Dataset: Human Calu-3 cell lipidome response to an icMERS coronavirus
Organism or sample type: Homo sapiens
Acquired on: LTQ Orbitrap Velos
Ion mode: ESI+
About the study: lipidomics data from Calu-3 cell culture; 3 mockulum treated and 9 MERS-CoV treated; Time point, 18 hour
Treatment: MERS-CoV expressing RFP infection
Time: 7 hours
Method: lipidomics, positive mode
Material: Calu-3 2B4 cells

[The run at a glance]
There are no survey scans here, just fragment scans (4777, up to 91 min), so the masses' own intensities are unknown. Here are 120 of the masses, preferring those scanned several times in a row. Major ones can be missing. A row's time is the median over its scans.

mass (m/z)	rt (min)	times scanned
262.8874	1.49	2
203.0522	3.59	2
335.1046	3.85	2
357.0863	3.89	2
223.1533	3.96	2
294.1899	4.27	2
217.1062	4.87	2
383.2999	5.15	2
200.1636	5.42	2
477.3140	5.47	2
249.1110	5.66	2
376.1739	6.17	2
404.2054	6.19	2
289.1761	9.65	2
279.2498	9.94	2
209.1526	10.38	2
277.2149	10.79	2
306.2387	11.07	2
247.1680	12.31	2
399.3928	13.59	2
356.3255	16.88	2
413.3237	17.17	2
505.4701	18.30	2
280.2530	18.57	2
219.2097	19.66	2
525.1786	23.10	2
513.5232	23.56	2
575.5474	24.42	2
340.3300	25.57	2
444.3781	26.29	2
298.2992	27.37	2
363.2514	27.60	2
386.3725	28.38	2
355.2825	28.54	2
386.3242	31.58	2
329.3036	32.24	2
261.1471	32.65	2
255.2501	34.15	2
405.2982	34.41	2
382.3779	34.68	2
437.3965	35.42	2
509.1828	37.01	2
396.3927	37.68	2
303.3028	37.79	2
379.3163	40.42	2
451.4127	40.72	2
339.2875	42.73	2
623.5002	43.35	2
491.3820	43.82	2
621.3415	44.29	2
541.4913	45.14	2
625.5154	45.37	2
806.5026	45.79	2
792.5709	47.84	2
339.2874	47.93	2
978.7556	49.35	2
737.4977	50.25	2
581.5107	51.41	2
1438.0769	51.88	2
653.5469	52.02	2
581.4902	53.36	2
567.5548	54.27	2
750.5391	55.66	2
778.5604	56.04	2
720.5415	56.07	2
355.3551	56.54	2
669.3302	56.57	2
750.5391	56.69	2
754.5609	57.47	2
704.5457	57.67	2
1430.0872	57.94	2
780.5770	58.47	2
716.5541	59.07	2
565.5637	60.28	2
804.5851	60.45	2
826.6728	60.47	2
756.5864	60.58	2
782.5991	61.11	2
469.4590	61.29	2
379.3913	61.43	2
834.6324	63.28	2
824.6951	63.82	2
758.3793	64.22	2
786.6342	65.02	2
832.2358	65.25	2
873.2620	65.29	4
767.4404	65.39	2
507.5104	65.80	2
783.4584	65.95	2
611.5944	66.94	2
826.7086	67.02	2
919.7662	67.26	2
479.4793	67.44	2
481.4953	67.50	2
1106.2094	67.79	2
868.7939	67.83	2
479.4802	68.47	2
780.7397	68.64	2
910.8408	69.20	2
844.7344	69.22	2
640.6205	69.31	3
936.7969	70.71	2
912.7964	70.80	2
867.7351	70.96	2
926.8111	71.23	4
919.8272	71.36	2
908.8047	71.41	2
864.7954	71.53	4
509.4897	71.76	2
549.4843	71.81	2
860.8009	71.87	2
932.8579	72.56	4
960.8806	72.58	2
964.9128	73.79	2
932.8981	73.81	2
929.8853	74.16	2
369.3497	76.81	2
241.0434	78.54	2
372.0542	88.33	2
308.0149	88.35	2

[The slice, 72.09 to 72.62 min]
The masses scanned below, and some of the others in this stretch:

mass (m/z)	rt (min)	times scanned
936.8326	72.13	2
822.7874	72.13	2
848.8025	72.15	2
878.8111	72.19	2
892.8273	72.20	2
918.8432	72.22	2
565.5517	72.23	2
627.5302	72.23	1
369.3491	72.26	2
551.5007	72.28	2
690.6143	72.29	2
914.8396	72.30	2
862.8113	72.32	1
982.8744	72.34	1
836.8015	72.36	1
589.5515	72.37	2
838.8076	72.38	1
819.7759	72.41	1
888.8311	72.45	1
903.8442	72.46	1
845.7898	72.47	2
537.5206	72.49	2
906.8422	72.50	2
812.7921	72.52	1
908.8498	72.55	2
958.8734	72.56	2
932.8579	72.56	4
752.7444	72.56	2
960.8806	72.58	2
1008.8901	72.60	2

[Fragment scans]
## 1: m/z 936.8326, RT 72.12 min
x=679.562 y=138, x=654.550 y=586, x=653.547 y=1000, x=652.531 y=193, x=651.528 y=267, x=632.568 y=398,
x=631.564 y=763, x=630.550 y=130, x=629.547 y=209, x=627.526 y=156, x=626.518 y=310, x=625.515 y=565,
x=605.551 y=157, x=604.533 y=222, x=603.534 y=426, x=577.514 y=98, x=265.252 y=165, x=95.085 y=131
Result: Assigned product ions: 631.564 C41H75O4+, 603.534 C39H71O4+. Tentative composition C61H110NO5+.

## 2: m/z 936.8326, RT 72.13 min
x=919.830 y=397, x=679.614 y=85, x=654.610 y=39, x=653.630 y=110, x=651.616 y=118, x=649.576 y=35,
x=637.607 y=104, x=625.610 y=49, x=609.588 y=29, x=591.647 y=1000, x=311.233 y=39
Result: Tentative composition C61H110NO5+.

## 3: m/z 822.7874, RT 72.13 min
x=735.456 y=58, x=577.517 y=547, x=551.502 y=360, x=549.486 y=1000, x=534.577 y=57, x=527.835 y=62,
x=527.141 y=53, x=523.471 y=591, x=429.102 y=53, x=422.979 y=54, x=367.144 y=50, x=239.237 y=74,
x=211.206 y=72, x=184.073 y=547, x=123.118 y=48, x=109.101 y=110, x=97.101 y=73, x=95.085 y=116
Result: Small ions: 109.101 C8H13+, 97.101 C7H13+, 95.085 C7H11+.

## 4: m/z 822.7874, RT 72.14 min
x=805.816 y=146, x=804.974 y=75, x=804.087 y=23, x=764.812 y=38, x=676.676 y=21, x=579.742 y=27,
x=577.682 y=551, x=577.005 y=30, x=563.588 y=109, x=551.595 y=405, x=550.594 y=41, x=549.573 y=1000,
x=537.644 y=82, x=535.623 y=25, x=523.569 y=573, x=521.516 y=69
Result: Tentative composition C52H104NO5+. A better scan would help confirm this.

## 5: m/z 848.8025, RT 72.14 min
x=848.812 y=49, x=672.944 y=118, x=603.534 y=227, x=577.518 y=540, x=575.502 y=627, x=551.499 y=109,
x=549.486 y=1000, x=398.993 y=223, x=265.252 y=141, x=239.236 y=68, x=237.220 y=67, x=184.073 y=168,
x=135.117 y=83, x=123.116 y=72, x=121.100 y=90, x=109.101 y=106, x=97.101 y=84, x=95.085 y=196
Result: Tentative composition C54H106NO5+.

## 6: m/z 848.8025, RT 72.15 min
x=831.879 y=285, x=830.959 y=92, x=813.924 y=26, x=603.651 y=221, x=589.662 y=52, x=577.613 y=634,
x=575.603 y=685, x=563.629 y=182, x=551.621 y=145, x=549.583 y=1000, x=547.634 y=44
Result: Tentative composition C54H106NO5+. A better scan would help confirm this.

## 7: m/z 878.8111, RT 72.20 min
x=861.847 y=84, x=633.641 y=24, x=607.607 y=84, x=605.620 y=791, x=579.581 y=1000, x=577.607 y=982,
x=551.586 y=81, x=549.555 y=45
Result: Tentative composition C55H108NO6+. A better scan would help confirm this.

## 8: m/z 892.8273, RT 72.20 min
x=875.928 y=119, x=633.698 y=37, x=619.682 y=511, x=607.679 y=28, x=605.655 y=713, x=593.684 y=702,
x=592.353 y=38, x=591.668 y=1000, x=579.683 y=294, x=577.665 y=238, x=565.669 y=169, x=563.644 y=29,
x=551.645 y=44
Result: Tentative composition C56H110NO6+.

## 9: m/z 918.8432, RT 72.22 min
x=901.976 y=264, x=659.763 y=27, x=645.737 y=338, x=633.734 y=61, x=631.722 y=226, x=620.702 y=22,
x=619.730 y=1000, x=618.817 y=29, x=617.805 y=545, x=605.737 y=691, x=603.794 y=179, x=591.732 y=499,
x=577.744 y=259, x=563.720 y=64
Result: Tentative composition C58H112NO6+.

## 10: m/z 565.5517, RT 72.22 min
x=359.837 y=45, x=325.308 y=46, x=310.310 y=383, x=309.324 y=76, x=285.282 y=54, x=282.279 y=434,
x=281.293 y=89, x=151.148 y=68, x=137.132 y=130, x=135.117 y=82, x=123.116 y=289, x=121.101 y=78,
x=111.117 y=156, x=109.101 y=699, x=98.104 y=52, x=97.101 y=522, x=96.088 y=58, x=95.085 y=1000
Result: Formula candidates: C37H73O3+, score 0.68. If right, neutral C37H72O3, [M+H]+. If C37H73O3+: assigned ions: 137.132 C10H17+, 123.116 C9H15+, 111.117 C8H15+, 109.101 C8H13+, 97.101 C7H13+, 95.085 C7H11+.

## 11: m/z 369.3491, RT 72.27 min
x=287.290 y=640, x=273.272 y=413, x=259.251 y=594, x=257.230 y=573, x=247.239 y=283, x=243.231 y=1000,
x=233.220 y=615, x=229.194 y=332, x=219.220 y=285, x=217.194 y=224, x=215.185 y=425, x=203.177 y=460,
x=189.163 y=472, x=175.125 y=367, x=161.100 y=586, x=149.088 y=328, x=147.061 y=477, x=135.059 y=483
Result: Tentative composition C27H45+. A better scan would help confirm this. Much of the strong signal is not assigned to this ion.

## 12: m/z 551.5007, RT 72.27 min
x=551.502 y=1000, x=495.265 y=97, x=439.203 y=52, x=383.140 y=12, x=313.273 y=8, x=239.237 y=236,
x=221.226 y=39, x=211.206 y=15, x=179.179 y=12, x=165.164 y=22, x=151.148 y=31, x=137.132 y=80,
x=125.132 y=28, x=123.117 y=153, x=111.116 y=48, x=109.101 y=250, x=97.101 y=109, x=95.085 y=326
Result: Fragment formulas: 239.237 C16H31O+, 109.101 C8H13+, 95.085 C7H11+. Ion formula C35H67O4+; adduct and structure open.

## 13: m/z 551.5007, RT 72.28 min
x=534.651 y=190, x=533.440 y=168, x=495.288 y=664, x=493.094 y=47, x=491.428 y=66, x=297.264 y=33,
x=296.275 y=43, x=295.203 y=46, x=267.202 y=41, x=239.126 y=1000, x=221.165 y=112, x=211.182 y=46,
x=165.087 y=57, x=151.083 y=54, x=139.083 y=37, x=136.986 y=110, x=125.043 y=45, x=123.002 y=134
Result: Ion formula C35H67O4+; adduct and structure open. A better scan would help confirm this.

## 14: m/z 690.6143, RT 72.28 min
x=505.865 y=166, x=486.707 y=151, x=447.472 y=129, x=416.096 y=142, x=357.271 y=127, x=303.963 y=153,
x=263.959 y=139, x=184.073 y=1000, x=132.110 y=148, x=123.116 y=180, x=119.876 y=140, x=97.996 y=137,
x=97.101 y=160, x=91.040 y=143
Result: Small ions: 123.116 C9H15+, 97.101 C7H13+.

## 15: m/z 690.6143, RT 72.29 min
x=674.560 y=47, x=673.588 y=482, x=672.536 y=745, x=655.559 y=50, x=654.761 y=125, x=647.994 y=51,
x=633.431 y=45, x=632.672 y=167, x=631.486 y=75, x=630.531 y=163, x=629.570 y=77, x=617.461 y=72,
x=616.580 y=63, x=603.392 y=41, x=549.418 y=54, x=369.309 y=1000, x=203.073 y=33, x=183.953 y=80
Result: Peaks explained: 673.588 C47H77O2+, 616.580 C44H74N+. Tentative composition C47H80NO2+.

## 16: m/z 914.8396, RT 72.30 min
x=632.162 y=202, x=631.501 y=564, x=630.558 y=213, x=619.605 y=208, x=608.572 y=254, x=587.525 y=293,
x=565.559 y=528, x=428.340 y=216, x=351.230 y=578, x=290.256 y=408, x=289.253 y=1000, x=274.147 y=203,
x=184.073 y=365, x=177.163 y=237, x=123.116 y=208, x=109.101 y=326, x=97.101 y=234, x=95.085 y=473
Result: Small ions: 123.116 C9H15+, 109.101 C8H13+, 97.101 C7H13+, 95.085 C7H11+.

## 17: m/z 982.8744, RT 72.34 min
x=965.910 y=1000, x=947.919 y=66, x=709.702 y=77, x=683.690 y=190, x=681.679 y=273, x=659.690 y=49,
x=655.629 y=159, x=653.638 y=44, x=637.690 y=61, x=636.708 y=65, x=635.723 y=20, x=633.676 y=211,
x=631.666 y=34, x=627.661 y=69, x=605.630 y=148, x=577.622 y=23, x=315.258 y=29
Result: Tentative composition C63H116NO6+. Much of the strong signal is not assigned to this ion.

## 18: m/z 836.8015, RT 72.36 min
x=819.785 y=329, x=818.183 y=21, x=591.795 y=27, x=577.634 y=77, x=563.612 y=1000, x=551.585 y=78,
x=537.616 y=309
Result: Tentative composition C53H106NO5+.

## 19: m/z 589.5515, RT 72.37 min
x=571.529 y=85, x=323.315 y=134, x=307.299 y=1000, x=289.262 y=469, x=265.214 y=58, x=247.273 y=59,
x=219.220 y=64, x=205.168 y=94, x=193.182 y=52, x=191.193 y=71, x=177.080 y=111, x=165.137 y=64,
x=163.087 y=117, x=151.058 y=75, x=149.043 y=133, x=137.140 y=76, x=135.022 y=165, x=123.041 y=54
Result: Tentative composition C39H73O3+.

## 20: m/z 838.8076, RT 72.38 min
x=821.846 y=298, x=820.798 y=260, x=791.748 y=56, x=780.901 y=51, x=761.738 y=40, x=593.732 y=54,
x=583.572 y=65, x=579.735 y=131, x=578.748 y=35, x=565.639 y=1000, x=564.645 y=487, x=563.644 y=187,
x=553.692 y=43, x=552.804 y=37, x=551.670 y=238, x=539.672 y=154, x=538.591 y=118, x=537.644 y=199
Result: Tentative composition C53H106NO5+. The selected precursor is its M+2 isotope peak.

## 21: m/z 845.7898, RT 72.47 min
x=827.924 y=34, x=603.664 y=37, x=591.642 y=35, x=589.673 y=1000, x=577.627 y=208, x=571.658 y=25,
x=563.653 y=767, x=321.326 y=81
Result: Tentative composition C55H105O5+. A better scan would help confirm this.

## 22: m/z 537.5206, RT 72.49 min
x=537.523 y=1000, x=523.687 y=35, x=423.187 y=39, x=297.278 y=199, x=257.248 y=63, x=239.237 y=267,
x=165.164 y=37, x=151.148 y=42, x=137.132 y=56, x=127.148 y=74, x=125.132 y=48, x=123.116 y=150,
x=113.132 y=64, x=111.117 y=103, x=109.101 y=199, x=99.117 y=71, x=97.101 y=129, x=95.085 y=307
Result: Formula candidates: C35H69O3+, score 0.80. If right, neutral C35H68O3, [M+H]+. If C35H69O3+: peaks explained: 297.278 C19H37O2+, 239.237 C16H31O+, 95.085 C7H11+.

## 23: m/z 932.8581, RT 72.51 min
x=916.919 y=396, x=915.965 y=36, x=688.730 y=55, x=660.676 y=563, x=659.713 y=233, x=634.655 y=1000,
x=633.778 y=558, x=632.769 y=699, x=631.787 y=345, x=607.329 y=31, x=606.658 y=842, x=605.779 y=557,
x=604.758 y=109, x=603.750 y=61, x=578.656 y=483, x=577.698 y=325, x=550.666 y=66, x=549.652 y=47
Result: Tentative composition C59H114NO6+.

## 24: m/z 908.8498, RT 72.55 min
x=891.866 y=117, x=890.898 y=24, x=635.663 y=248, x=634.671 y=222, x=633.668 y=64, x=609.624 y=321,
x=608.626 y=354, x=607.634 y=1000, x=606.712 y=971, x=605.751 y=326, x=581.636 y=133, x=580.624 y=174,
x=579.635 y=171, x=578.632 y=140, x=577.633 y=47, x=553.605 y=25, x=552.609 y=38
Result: Tentative composition C57H112NO6+. The selected precursor is its M+2 isotope peak.

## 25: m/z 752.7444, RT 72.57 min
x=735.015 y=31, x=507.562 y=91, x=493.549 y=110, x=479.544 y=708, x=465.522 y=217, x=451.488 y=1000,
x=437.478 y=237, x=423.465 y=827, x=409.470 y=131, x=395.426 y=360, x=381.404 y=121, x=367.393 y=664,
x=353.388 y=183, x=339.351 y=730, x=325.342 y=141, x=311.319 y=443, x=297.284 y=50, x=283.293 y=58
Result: Fragments: 451.488 C31H63O+, 367.393 C25H51O+. Tentative composition C48H98NO4+.

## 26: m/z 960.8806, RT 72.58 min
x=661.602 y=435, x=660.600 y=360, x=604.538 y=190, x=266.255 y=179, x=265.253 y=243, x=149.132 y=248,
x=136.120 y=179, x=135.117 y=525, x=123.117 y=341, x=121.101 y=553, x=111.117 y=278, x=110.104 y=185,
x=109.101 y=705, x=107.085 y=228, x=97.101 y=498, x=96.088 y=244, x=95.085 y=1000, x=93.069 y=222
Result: Tentative composition C61H116NO6+.

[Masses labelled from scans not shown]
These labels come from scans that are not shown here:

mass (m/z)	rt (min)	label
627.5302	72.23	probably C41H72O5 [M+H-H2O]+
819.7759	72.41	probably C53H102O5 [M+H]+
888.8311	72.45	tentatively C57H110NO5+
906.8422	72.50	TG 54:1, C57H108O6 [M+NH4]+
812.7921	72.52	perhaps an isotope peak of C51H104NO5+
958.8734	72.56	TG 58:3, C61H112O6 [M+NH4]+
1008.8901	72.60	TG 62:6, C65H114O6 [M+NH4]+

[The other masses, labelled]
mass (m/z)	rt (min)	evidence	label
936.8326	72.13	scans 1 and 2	tentatively C61H110NO5+
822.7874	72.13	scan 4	tentatively C52H104NO5+
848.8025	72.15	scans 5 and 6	tentatively C54H106NO5+
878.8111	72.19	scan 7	tentatively C55H108NO6+
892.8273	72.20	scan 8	tentatively C56H110NO6+
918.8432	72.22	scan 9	tentatively C58H112NO6+
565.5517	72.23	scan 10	unknown
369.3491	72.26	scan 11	tentatively C27H45+ (the spectrum may be mixed)
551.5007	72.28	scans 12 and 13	C35H67O4+
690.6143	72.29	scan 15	tentatively C47H80NO2+
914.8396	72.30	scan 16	unknown
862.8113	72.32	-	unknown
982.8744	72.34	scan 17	tentatively C63H116NO6+ (the spectrum may be mixed)
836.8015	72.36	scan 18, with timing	probably [M+NH4]+ of the molecule that gives 819.7759 (C53H102O5)
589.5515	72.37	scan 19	tentatively C39H73O3+
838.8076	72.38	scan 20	perhaps an isotope peak of C53H106NO5+
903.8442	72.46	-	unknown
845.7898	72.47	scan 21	tentatively C55H105O5+
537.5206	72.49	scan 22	unknown
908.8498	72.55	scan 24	perhaps an isotope peak of C57H112NO6+
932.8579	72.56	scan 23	tentatively C59H114NO6+
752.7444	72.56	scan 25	tentatively C48H98NO4+
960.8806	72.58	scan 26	perhaps an isotope peak of C61H116NO6+

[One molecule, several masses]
- At 72.41 min, 2 masses probably come from one molecule, C53H102O5: 819.7759 [M+H]+ and 836.8015 [M+NH4]+.